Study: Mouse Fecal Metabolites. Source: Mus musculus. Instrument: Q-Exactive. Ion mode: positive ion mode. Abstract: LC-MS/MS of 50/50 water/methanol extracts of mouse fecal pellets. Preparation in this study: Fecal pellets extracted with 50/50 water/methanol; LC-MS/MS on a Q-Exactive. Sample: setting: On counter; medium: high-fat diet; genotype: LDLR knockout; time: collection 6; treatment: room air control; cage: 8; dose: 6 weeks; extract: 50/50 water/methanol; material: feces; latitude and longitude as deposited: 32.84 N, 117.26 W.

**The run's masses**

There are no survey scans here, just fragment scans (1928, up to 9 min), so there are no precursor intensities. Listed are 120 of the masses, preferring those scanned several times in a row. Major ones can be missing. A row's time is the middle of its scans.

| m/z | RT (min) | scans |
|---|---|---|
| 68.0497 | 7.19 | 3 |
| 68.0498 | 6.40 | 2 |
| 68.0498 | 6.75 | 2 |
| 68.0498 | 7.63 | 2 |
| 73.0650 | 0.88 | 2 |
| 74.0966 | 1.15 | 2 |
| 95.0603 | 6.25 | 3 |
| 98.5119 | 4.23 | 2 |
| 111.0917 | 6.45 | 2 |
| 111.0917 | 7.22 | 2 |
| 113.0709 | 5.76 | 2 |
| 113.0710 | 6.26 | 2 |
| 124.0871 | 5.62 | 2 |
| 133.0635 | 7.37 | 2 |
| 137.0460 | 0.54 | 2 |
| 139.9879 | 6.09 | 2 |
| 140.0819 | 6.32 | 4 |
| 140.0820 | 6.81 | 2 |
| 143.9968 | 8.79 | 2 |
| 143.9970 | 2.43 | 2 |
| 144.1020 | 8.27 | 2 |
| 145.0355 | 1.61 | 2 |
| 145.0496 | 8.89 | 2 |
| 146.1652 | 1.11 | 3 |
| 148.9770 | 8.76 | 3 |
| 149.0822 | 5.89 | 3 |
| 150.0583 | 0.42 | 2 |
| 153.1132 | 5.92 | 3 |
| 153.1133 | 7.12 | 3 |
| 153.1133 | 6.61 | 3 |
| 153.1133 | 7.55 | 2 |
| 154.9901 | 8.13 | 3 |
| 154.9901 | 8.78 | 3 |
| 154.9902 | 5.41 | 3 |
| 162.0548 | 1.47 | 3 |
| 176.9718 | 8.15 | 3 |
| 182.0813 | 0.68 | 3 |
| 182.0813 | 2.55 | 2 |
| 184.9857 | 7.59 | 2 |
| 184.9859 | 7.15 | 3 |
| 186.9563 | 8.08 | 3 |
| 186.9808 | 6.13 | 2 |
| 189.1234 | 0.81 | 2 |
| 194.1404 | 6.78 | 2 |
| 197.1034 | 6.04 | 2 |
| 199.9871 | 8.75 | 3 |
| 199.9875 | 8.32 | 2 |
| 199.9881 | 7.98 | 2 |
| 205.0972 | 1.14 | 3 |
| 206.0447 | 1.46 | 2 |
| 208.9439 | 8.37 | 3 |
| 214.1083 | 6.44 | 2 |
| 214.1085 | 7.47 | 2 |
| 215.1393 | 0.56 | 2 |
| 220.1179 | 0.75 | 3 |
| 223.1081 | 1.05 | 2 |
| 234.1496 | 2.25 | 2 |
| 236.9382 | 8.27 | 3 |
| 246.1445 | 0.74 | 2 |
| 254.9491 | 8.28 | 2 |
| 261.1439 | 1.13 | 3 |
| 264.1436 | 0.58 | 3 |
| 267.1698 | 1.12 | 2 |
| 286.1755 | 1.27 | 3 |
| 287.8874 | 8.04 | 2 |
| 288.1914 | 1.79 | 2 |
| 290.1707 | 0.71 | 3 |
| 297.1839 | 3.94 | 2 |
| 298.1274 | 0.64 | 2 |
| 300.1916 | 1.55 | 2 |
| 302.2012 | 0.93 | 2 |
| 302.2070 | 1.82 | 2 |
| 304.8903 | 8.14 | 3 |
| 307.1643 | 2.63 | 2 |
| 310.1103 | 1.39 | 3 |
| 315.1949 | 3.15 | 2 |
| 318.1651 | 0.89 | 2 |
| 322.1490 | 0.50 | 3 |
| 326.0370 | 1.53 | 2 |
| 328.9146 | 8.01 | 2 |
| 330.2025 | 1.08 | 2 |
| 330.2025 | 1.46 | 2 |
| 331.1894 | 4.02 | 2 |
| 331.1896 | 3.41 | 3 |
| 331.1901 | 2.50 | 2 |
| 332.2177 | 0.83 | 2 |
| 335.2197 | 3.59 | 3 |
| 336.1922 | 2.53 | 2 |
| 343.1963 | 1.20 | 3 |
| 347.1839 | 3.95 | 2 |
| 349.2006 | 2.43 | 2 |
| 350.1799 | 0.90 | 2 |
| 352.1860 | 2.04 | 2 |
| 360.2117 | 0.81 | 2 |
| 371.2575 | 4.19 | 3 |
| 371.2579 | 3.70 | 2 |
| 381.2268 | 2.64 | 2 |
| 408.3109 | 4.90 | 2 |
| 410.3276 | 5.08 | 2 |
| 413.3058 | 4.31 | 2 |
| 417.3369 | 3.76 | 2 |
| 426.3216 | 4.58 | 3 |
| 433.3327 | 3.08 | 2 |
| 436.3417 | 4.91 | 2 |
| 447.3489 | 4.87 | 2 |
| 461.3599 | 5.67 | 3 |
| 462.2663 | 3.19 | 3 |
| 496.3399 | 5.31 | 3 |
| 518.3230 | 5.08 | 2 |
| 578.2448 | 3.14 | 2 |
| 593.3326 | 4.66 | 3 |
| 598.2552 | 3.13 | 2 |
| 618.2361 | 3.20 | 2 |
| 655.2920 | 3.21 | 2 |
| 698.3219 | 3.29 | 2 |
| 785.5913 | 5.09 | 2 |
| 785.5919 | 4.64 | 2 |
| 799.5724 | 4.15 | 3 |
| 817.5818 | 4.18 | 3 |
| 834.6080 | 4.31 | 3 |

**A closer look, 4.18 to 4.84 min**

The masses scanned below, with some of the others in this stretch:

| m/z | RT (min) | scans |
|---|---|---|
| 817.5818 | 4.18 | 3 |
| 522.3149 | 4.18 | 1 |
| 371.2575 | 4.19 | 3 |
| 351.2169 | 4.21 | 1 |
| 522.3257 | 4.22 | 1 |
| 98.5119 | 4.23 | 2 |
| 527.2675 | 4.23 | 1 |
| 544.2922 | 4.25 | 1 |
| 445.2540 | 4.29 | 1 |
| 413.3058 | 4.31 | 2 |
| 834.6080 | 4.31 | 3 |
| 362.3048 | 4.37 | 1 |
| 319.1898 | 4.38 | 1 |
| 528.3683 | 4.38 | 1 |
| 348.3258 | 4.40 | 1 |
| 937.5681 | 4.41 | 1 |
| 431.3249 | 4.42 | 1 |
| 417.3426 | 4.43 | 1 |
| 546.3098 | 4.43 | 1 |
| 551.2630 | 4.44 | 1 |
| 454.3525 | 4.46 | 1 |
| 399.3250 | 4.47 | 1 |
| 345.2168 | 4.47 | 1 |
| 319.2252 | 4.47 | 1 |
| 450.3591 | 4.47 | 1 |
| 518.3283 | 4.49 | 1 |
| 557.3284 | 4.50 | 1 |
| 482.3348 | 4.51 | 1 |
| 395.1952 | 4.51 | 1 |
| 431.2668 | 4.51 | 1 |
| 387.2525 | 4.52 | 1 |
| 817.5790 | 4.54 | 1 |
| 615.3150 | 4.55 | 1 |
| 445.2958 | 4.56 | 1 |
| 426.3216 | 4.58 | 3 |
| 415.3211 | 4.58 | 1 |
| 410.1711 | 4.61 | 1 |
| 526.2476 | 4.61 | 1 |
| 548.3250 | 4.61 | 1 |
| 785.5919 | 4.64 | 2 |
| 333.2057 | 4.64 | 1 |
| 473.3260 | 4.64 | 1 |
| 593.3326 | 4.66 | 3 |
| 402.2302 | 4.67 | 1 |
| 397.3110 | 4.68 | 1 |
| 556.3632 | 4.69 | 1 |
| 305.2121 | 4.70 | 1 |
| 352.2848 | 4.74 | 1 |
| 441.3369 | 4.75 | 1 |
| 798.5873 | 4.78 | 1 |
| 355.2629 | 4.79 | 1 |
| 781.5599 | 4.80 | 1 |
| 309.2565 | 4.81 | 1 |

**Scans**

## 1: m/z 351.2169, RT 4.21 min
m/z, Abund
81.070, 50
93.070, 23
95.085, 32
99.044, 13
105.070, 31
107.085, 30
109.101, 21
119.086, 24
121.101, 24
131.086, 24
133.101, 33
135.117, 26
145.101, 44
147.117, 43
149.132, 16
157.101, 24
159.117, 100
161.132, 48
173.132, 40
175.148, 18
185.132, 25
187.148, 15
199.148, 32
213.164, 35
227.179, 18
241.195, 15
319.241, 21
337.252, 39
Level 3: related to the [M+H]+ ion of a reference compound, CC1=CC(=O)C(=O)C(C)CC(CO)C(C)CC2C=C(C)C2CC1, with +O2 (+31.9898 Da). That gives C20H30O5 ([M+H]+). The scaffold is a hypothesis.
Peak formulas, by exact mass: 81.070: C6H9+; 93.070: C7H9+; 95.085: C7H11+; 99.044: C5H7O2+; 105.070: C8H9+; 107.085: C8H11+; 109.101: C8H13+; 119.086: C9H11+; 121.101: C9H13+; 131.086: C10H11+; 133.101: C10H13+; 135.117: C10H15+; 145.101: C11H13+; 147.117: C11H15+; 149.132: C11H17+; 157.101: C12H13+; 159.117: C12H15+; 161.132: C12H17+; 173.132: C13H17+; 175.148: C13H19+; 185.132: C14H17+; 187.148: C14H19+; 199.148: C15H19+; 213.164: C16H21+; 227.179: C17H23+

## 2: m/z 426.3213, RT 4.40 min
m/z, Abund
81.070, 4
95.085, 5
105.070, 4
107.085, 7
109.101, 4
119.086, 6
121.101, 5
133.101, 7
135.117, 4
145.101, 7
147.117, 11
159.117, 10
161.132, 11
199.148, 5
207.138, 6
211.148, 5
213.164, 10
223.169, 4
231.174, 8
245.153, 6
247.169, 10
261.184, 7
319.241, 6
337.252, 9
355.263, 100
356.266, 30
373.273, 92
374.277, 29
C24H40O5, seen as [M+NH4]+. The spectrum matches cholic acid, CC(CCC(=O)O)C1CCC2C3C(O)CC4CC(O)CCC4(C)C3CC(O)C12C (MSI level 2). Class: Lipids and lipid-like molecules > Steroids and steroid derivatives.
Peak formulas, by exact mass: 81.070: C6H9+; 95.085: C7H11+; 105.070: C8H9+; 107.085: C8H11+; 119.086: C9H11+; 121.101: C9H13+; 133.101: C10H13+; 135.117: C10H15+; 145.101: C11H13+; 147.117: C11H15+; 159.117: C12H15+; 161.132: C12H17+; 199.148: C15H19+; 213.164: C16H21+; 337.252: C24H33O+; 355.263: C24H35O2+; 373.273: C24H37O3+ loss of 2 H2O + NH3

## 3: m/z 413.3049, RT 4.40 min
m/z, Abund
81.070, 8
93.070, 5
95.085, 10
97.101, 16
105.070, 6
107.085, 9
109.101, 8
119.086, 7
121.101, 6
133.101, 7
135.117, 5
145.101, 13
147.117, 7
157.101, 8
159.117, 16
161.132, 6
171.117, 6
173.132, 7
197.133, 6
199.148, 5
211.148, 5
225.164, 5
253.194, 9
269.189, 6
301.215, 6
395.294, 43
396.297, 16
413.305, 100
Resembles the [M+H-2H2O]+ spectrum of trihydroxycholestanoic acid (CC(CCCC(C)C1CCC2C3C(O)CC4CC(O)CCC4(C)C3CC(O)C12C)C(=O)O, m/z 415.3207); the precursor differs by -H2. That gives C27H41O3+. The link is tentative.
Peak formulas, by exact mass: 93.070: C7H9+; 95.085: C7H11+; 105.070: C8H9+; 107.085: C8H11+; 109.101: C8H13+; 119.086: C9H11+; 121.101: C9H13+; 133.101: C10H13+; 135.117: C10H15+; 145.101: C11H13+; 147.117: C11H15+; 157.101: C12H13+; 159.117: C12H15+; 161.132: C12H17+; 171.117: C13H15+; 173.132: C13H17+; 197.133: C15H17+; 199.148: C15H19+; 211.148: C16H19+; 225.164: C17H21+; 253.194: C19H25+; 301.215: C20H29O2+; 395.294: C27H39O2+ loss of H2O; 413.305: precursor

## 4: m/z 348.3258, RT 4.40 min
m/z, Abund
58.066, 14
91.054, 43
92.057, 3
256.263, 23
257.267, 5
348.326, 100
The ion is C23H42NO+. (p = 1.00). Class: Benzene and substituted derivatives.
Peak formulas, by exact mass: 58.066: C3H8N+; 91.054: C7H7+; 256.263: C16H34NO+ loss of C7H8; 348.326: precursor

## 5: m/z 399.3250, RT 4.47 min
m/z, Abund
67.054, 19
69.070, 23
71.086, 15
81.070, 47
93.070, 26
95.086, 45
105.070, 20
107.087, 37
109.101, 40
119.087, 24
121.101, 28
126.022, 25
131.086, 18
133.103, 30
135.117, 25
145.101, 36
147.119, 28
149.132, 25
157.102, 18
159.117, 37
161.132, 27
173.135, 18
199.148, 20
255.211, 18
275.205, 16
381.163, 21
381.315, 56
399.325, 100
The ion is C27H43O2+. (p = 1.00). Class: Steroids and steroid derivatives.
Peak formulas, by exact mass: 67.054: C5H7+; 69.070: C5H9+; 71.086: C5H11+; 81.070: C6H9+; 93.070: C7H9+; 95.086: C7H11+; 105.070: C8H9+; 109.101: C8H13+; 121.101: C9H13+; 131.086: C10H11+; 135.117: C10H15+; 145.101: C11H13+; 149.132: C11H17+; 157.102: C12H13+; 159.117: C12H15+; 161.132: C12H17+; 199.148: C15H19+; 255.211: C19H27+; 381.315: C27H41O+ loss of H2O; 399.325: precursor

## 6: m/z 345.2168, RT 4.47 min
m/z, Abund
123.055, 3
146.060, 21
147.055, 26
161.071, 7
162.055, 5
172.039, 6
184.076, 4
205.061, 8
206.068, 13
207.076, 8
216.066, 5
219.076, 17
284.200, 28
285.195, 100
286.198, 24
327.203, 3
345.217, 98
Likely formula C20H28N2O3 ([M+H]+, ion C20H29N2O3+). (p = 0.86).
Peak formulas, by exact mass: 146.060: C9H8NO+; 147.055: C8H7N2O+; 161.071: C9H9N2O+; 162.055: C9H8NO2+; 172.039: C10H6NO2+; 205.061: C10H9N2O3+; 206.068: C10H10N2O3+•; 207.076: C10H11N2O3+; 216.066: C12H10NO3+; 219.076: C11H11N2O3+; 284.200: C19H26NO+ loss of CH3NO2; 285.195: C18H25N2O+ loss of C2H4O2; 345.217: precursor

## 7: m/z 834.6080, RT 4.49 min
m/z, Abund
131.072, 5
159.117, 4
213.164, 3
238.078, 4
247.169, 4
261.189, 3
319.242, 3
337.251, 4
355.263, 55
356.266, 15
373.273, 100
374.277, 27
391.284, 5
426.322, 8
The ion is C48H84NO10+. (p = 0.95).
Peak formulas, by exact mass: 247.169: C16H23O2+; 337.251: C24H33O+; 355.263: C24H35O2+; 373.273: C24H37O3+; 391.284: C24H39O4+; 426.322: C24H44NO5+

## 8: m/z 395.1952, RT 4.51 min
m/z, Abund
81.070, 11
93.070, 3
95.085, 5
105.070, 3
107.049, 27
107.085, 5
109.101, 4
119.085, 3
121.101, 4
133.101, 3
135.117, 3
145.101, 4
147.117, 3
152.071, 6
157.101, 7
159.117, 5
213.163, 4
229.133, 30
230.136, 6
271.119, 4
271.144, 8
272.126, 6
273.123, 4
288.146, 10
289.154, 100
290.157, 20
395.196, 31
Likely formula C23H26N2O4 ([M+H]+, ion C23H27N2O4+). (p = 0.93).
Peak formulas, by exact mass: 81.070: C6H9+; 95.085: C7H11+; 107.049: C7H7O+; 107.085: C8H11+; 145.101: C11H13+; 152.071: C8H10NO2+; 157.101: C12H13+; 159.117: C12H15+; 229.133: C14H17N2O+; 271.144: C16H19N2O2+; 289.154: C16H21N2O3+; 395.196: precursor

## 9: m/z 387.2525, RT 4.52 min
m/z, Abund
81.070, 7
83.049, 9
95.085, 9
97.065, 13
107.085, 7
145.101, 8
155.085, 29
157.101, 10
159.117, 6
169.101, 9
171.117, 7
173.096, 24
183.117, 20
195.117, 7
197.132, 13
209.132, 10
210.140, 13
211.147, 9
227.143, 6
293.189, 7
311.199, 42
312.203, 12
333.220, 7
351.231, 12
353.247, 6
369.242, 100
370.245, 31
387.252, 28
The ion is C24H35O4+. (p = 1.00). Class: Steroids and steroid derivatives.
Structure candidates, most likely first: 12alpha-hydroxy-3-oxochola-4,6-dien-24-oate, CC(CCC(=O)O)C1CCC2C3C=CC4=CC(=O)CCC4(C)C3CC(O)C12C as [M+H]+: 0.30; 7alpha,12alpha-dihydroxy-3-oxochol-4-en-24-oate, CC(CCC(=O)O)C1CCC2C3C(O)CC4=CC(=O)CCC4(C)C3CC(O)C12C as [M+H-H2O]+: 0.05; none of these: 0.65
Peak formulas, by exact mass: 81.070: C6H9+; 83.049: C5H7O+; 95.085: C7H11+; 97.065: C6H9O+; 107.085: C8H11+; 145.101: C11H13+; 155.085: C12H11+; 157.101: C12H13+; 159.117: C12H15+; 169.101: C13H13+; 171.117: C13H15+; 173.096: C12H13O+; 183.117: C14H15+; 195.117: C15H15+; 197.132: C15H17+; 209.132: C16H17+; 210.140: C16H18+•; 211.147: C16H19+; 227.143: C16H19O+; 293.189: C21H25O+; 311.199: C21H27O2+ loss of C3H8O2; 333.220: C24H29O+ loss of 3 H2O; 351.231: C24H31O2+ loss of 2 H2O; 369.242: C24H33O3+ loss of H2O; 387.252: precursor

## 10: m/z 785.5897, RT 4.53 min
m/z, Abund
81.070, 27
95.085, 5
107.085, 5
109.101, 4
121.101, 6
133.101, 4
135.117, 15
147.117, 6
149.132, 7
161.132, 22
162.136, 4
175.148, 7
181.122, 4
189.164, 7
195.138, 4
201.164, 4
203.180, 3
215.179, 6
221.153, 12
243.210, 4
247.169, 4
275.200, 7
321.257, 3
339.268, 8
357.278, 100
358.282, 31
The ion is C48H81O8+. (p = 1.00).
Peak formulas, by exact mass: 81.070: C6H9+; 95.085: C7H11+; 107.085: C8H11+; 121.101: C9H13+; 133.101: C10H13+; 135.117: C10H15+; 147.117: C11H15+; 149.132: C11H17+; 161.132: C12H17+; 175.148: C13H19+; 189.164: C14H21+; 195.138: C12H19O2+; 215.179: C16H23+; 221.153: C14H21O2+; 243.210: C18H27+; 247.169: C16H23O2+; 275.200: C18H27O2+; 339.268: C24H35O+; 357.278: C24H37O2+

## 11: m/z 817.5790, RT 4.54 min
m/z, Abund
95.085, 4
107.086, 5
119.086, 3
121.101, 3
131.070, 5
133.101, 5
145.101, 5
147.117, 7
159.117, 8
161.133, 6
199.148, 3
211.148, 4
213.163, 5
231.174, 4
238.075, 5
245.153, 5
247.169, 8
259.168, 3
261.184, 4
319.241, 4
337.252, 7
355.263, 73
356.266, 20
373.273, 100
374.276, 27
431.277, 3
Appears at about the same time as scan 2, and together they fit one molecule, C24H40O5, as [M+NH4]+ there and [2M+H]+ here. That would make the ion C48H81O10+.
Peak formulas, by exact mass: 107.086: C8H11+; 131.070: C6H11O3+; 133.101: C10H13+; 145.101: C11H13+; 147.117: C11H15+; 159.117: C12H15+; 161.133: C12H17+; 213.163: C16H21+; 245.153: C16H21O2+; 247.169: C16H23O2+; 319.241: C24H31+; 337.252: C24H33O+; 355.263: C24H35O2+; 373.273: C24H37O3+

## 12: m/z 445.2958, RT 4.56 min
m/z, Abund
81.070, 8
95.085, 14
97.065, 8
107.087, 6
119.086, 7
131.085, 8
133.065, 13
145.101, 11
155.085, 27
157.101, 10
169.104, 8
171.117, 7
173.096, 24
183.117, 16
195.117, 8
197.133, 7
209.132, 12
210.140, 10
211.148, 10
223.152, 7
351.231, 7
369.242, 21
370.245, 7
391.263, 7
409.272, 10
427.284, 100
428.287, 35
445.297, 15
The ion is C27H41O5+. (p = 1.00). Class: Steroids and steroid derivatives.
Peak formulas, by exact mass: 81.070: C6H9+; 95.085: C7H11+; 97.065: C6H9O+; 119.086: C9H11+; 131.085: C10H11+; 133.065: C9H9O+; 145.101: C11H13+; 155.085: C12H11+; 157.101: C12H13+; 171.117: C13H15+; 173.096: C12H13O+; 183.117: C14H15+; 195.117: C15H15+; 197.133: C15H17+; 209.132: C16H17+; 211.148: C16H19+; 351.231: C24H31O2+; 369.242: C24H33O3+ loss of C3H8O2; 391.263: C27H35O2+ loss of 3 H2O; 409.272: C27H37O3+ loss of 2 H2O; 427.284: C27H39O4+ loss of H2O; 445.297: precursor

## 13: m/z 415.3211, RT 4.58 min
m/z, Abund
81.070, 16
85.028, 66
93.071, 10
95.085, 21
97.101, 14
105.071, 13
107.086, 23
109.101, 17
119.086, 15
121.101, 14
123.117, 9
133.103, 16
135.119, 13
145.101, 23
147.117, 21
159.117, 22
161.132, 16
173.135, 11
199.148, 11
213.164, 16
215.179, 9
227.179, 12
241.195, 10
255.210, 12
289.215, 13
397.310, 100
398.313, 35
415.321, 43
The ion is C27H43O3+. (p = 1.00). Class: Steroids and steroid derivatives.
Peak formulas, by exact mass: 81.070: C6H9+; 85.028: C4H5O2+; 93.071: C7H9+; 95.085: C7H11+; 97.101: C7H13+; 107.086: C8H11+; 109.101: C8H13+; 119.086: C9H11+; 121.101: C9H13+; 123.117: C9H15+; 145.101: C11H13+; 147.117: C11H15+; 159.117: C12H15+; 161.132: C12H17+; 199.148: C15H19+; 213.164: C16H21+; 215.179: C16H23+; 227.179: C17H23+; 241.195: C18H25+; 255.210: C19H27+; 289.215: C19H29O2+; 397.310: C27H41O2+ loss of H2O; 415.321: precursor

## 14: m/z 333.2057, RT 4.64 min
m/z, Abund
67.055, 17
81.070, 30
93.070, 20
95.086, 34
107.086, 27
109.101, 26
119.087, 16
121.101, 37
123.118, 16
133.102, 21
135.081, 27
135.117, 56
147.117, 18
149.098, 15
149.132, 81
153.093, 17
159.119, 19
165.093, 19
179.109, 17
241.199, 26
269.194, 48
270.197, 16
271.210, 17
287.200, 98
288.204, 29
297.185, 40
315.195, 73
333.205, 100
Likely formula C20H28O4 ([M+H]+, ion C20H29O4+). (p = 0.91).
Structure candidates for C20H28O4 [M+H]+, most likely first: pinusolidic acid, C=C1CCC2C(C)(C(=O)O)CCCC2(C)C1CCC1=CCOC1=O: 0.26; CC1CCC2C3(C)CCCC2(OC3=O)C1(C)CCC1=CC(=O)OC1: 0.07; none of these: 0.67
Peak formulas, by exact mass: 67.055: C5H7+; 81.070: C6H9+; 93.070: C7H9+; 95.086: C7H11+; 107.086: C8H11+; 109.101: C8H13+; 121.101: C9H13+; 133.102: C10H13+; 135.081: C9H11O+; 135.117: C10H15+; 147.117: C11H15+; 149.132: C11H17+; 287.200: C19H27O2+ loss of CH2O2; 297.185: C20H25O2+ loss of 2 H2O; 315.195: C20H27O3+ loss of H2O; 333.205: precursor

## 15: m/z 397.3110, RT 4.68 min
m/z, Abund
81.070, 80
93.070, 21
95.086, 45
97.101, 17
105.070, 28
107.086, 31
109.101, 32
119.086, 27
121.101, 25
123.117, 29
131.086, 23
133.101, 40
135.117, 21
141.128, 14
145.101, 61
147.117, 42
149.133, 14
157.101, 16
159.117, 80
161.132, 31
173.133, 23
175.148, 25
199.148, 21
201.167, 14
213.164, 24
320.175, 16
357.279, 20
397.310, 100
The ion is C27H41O2+. (p = 1.00). Class: Steroids and steroid derivatives.
Peak formulas, by exact mass: 81.070: C6H9+; 93.070: C7H9+; 95.086: C7H11+; 97.101: C7H13+; 105.070: C8H9+; 107.086: C8H11+; 109.101: C8H13+; 119.086: C9H11+; 121.101: C9H13+; 123.117: C9H15+; 131.086: C10H11+; 133.101: C10H13+; 135.117: C10H15+; 141.128: C9H17O+; 145.101: C11H13+; 147.117: C11H15+; 149.133: C11H17+; 157.101: C12H13+; 159.117: C12H15+; 161.132: C12H17+; 173.133: C13H17+; 175.148: C13H19+; 199.148: C15H19+; 213.164: C16H21+; 357.279: C24H37O2+ loss of C3H4; 397.310: precursor

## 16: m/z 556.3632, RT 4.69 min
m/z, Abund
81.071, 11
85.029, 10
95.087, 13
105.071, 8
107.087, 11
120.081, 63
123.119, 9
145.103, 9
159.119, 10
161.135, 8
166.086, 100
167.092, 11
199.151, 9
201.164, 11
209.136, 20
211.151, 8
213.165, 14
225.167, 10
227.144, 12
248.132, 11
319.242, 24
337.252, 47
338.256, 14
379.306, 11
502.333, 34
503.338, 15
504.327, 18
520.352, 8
Formula C33H49NO6, ion [M+H]+. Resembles Phe-CA (CC(CCC(=O)NC(Cc1ccccc1)C(=O)O)C1CCC2C3C(O)CC4CC(O)CCC4(C)C3CC(O)C12C) but not peak for peak; possibly an isomer. Ambiguous: Phe-gMCA (CC(CCC(=O)NC(Cc1ccccc1)C(=O)O)C1CCC2C3C(O)C(O)C4CC(O)CCC4(C)C3CCC12C) fits too.
Peak formulas, by exact mass: 120.081: C8H10N+; 166.086: C9H12NO2+; 201.164: C15H21+; 227.144: C16H19O+; 319.242: C24H31+; 337.252: C24H33O+; 502.333: C33H44NO3+ loss of 3 H2O

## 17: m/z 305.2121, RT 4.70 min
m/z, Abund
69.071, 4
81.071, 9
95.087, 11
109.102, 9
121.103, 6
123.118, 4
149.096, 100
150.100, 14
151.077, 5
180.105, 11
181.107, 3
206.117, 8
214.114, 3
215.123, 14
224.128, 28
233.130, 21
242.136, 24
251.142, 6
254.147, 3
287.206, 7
The ion is C19H29O3+. (p = 0.98).
Peak formulas, by exact mass: 81.071: C6H9+; 95.087: C7H11+; 123.118: C9H15+; 149.096: C10H13O+

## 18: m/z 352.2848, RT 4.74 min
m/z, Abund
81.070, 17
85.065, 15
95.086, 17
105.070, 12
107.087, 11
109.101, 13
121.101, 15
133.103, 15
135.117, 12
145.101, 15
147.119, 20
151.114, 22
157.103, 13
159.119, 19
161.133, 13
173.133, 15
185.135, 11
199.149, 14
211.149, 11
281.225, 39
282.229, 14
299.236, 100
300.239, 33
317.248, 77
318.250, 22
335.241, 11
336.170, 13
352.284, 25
Likely formula C21H34O3 ([M+NH4]+, ion C21H38NO3+). (p = 0.92). Class: Steroids and steroid derivatives.
Structure candidates for C21H34O3 [M+NH4]+, most likely first: 5alpha-pregnan-3alpha,11beta-diol-20-one, CC(=O)C1CCC2C3CCC4CC(O)CCC4(C)C3C(O)CC12C: 0.14; CC(=O)C1CCC2C3CC(O)C4CC(O)CCC4(C)C3CCC12C: 0.10; 3alpha,12alpha-Dihydroxy-5beta-pregnan-20-one, CC(=O)C1CCC2C3CCC4CC(O)CCC4(C)C3CC(O)C12C: 0.04; CC(=O)C1(O)CCC2C3CCC4CC(O)CCC4(C)C3CCC21C: 0.04; none of these: 0.68
Peak formulas, by exact mass: 81.070: C6H9+; 85.065: C5H9O+; 95.086: C7H11+; 105.070: C8H9+; 109.101: C8H13+; 121.101: C9H13+; 135.117: C10H15+; 145.101: C11H13+; 161.133: C12H17+; 173.133: C13H17+; 281.225: C21H29+; 299.236: C21H31O+ loss of 2 H2O + NH3; 317.248: C21H33O2+ loss of H2O + NH3; 352.284: precursor

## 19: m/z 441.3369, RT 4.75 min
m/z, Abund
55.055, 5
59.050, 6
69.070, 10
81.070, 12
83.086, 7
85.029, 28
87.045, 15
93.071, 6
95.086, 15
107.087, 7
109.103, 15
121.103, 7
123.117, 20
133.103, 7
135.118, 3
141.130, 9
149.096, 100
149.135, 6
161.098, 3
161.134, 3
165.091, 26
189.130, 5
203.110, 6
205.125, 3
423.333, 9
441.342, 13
The ion is C29H45O3+. (p = 1.00).
Structure candidates, most likely first: 13'-hydroxy-alpha-tocotrienol, CC(=CCCC(C)=CCCC(C)=CCCC1(C)CCc2c(C)c(O)c(C)c(C)c2O1)CO as [M+H]+: 0.10; CC(C)C1=C2C3CCC4C(C)(CCC5C(C)(C)C(O)CCC54C)C3CCC2(C=O)CC1=O as [M+H]+: 0.06; CC(=CCCC(C)=CCCC(C)=CCCC(C)(O)CCc1c(C)c(O)c(C)c(C)c1O)CO as [M+H-H2O]+: 0.04; CC1C(=O)CCC2C3(C)CCC4CC5CC(C)(C)CCC5(C)CC4(C)C3C(=O)CC12C=O as [M+H]+: 0.03; none of these: 0.77
Peak formulas, by exact mass: 55.055: C4H7+; 59.050: C3H7O+; 69.070: C5H9+; 81.070: C6H9+; 83.086: C6H11+; 85.029: C4H5O2+; 87.045: C4H7O2+; 93.071: C7H9+; 95.086: C7H11+; 123.117: C9H15+; 149.096: C10H13O+; 165.091: C10H13O2+

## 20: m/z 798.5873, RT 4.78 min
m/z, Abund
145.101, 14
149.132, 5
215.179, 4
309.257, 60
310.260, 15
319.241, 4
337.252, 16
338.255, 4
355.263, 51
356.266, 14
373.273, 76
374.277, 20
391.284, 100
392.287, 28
The ion is C48H80NO8+. This ion alone may not settle the call. (p = 0.96).
Peak formulas, by exact mass: 145.101: C11H13+; 149.132: C11H17+; 215.179: C16H23+; 309.257: C23H33+; 319.241: C24H31+; 337.252: C24H33O+; 355.263: C24H35O2+; 373.273: C24H37O3+; 391.284: C24H39O4+

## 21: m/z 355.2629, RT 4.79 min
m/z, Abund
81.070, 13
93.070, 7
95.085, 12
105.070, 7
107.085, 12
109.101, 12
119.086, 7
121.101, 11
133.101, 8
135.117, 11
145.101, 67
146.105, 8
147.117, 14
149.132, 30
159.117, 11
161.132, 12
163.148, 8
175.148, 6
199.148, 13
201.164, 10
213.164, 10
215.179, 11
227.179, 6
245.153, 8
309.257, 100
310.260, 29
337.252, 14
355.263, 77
The ion is C24H35O2+. (p = 1.00). Class: Steroids and steroid derivatives. May be an in-source fragment.
Peak formulas, by exact mass: 81.070: C6H9+; 93.070: C7H9+; 95.085: C7H11+; 105.070: C8H9+; 107.085: C8H11+; 109.101: C8H13+; 119.086: C9H11+; 121.101: C9H13+; 133.101: C10H13+; 135.117: C10H15+; 145.101: C11H13+; 147.117: C11H15+; 149.132: C11H17+; 159.117: C12H15+; 161.132: C12H17+; 163.148: C12H19+; 175.148: C13H19+; 199.148: C15H19+; 201.164: C15H21+; 213.164: C16H21+; 215.179: C16H23+; 227.179: C17H23+; 245.153: C16H21O2+; 309.257: C23H33+ loss of CH2O2; 337.252: C24H33O+ loss of H2O; 355.263: precursor

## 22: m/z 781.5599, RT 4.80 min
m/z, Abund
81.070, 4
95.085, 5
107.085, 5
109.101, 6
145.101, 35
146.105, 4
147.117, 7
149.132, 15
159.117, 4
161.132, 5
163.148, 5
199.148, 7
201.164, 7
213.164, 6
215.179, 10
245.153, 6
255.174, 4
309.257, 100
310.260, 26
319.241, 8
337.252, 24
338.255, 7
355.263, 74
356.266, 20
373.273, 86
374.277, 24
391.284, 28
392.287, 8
The ion is C48H77O8+. (p = 1.00).
Peak formulas, by exact mass: 81.070: C6H9+; 95.085: C7H11+; 107.085: C8H11+; 109.101: C8H13+; 145.101: C11H13+; 147.117: C11H15+; 149.132: C11H17+; 159.117: C12H15+; 161.132: C12H17+; 163.148: C12H19+; 199.148: C15H19+; 201.164: C15H21+; 213.164: C16H21+; 215.179: C16H23+; 245.153: C16H21O2+; 255.174: C18H23O+; 309.257: C23H33+; 319.241: C24H31+; 337.252: C24H33O+; 355.263: C24H35O2+; 373.273: C24H37O3+; 391.284: C24H39O4+

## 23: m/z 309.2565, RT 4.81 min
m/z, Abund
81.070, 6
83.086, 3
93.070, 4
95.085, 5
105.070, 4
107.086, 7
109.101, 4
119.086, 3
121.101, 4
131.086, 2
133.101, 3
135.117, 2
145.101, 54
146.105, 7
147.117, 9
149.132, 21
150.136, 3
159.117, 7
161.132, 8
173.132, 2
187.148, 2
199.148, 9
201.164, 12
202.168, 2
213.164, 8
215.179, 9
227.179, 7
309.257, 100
The ion is C23H33+. May be an in-source fragment. (p = 0.93).
Peak formulas, by exact mass: 81.070: C6H9+; 83.086: C6H11+; 93.070: C7H9+; 95.085: C7H11+; 105.070: C8H9+; 107.086: C8H11+; 109.101: C8H13+; 119.086: C9H11+; 121.101: C9H13+; 131.086: C10H11+; 133.101: C10H13+; 135.117: C10H15+; 145.101: C11H13+; 147.117: C11H15+; 149.132: C11H17+; 159.117: C12H15+; 161.132: C12H17+; 173.132: C13H17+; 187.148: C14H19+; 199.148: C15H19+; 201.164: C15H21+; 213.164: C16H21+ loss of C7H12; 215.179: C16H23+ loss of C7H10; 227.179: C17H23+ loss of C6H10; 309.257: precursor

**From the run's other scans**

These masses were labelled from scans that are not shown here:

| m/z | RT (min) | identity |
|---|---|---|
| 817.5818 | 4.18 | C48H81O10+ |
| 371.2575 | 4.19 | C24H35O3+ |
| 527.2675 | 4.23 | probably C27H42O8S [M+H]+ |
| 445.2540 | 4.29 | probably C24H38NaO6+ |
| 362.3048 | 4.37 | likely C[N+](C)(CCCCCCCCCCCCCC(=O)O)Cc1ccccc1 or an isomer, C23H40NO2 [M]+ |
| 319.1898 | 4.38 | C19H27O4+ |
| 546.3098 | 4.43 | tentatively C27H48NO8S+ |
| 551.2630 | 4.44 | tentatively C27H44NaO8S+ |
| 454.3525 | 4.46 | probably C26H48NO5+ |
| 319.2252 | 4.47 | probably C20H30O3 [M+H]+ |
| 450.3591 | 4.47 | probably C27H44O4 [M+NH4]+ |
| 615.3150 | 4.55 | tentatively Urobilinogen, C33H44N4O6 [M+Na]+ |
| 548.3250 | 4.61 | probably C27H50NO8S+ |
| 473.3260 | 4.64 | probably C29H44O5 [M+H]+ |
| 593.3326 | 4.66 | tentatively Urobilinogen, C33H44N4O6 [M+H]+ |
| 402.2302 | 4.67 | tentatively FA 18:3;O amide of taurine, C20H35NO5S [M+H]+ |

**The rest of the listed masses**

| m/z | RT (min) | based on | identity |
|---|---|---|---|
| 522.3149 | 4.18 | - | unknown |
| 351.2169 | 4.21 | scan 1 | probably C20H30O5 [M+H]+ |
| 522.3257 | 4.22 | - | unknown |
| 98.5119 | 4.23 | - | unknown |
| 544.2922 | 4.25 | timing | probably [M+NH4]+ of the molecule that gives 527.2675 (C27H42O8S) |
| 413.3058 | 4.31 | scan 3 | C27H41O3+ |
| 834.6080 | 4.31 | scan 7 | C48H84NO10+ |
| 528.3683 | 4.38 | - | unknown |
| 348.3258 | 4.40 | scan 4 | C23H42NO+ |
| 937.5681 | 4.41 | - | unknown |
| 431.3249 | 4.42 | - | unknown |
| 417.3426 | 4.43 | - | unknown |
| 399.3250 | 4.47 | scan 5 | C27H43O2+ |
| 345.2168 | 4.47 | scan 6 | probably C20H28N2O3 [M+H]+ |
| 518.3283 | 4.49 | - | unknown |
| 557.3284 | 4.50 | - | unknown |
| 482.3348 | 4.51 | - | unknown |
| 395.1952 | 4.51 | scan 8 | probably C23H26N2O4 [M+H]+ |
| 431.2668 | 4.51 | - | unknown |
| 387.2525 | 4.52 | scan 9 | C24H35O4+ |
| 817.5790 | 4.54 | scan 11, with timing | probably [2M+H]+ of the molecule that gives 426.3216 (putatively cholic acid) |
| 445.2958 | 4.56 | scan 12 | C27H41O5+ |
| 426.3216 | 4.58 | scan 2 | putatively cholic acid, C24H40O5 [M+NH4]+ |
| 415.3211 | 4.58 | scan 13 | C27H43O3+ |
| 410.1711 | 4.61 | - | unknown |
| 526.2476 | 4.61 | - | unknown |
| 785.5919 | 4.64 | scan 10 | C48H81O8+ |
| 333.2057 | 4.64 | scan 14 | probably C20H28O4 [M+H]+ |
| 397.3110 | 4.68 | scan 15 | C27H41O2+ |
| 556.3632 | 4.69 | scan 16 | tentatively Phe-CA or an isomer, C33H49NO6 [M+H]+ |
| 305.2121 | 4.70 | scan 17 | C19H29O3+ |
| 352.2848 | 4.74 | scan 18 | probably C21H34O3 [M+NH4]+ |
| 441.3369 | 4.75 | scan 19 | C29H45O3+ |
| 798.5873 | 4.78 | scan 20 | probably C48H80NO8+ |
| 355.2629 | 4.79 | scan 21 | C24H35O2+ |
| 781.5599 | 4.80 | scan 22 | C48H77O8+ |
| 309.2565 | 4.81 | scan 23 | probably C23H33+ |

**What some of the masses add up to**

- At 4.23 min, 2 masses probably come from one molecule, C27H42O8S: 527.2675 [M+H]+ and 544.2922 [M+NH4]+.
- At 4.58 min, 2 masses probably come from one molecule, putatively cholic acid (C24H40O5): 426.3216 [M+NH4]+ and 817.5790 [2M+H]+.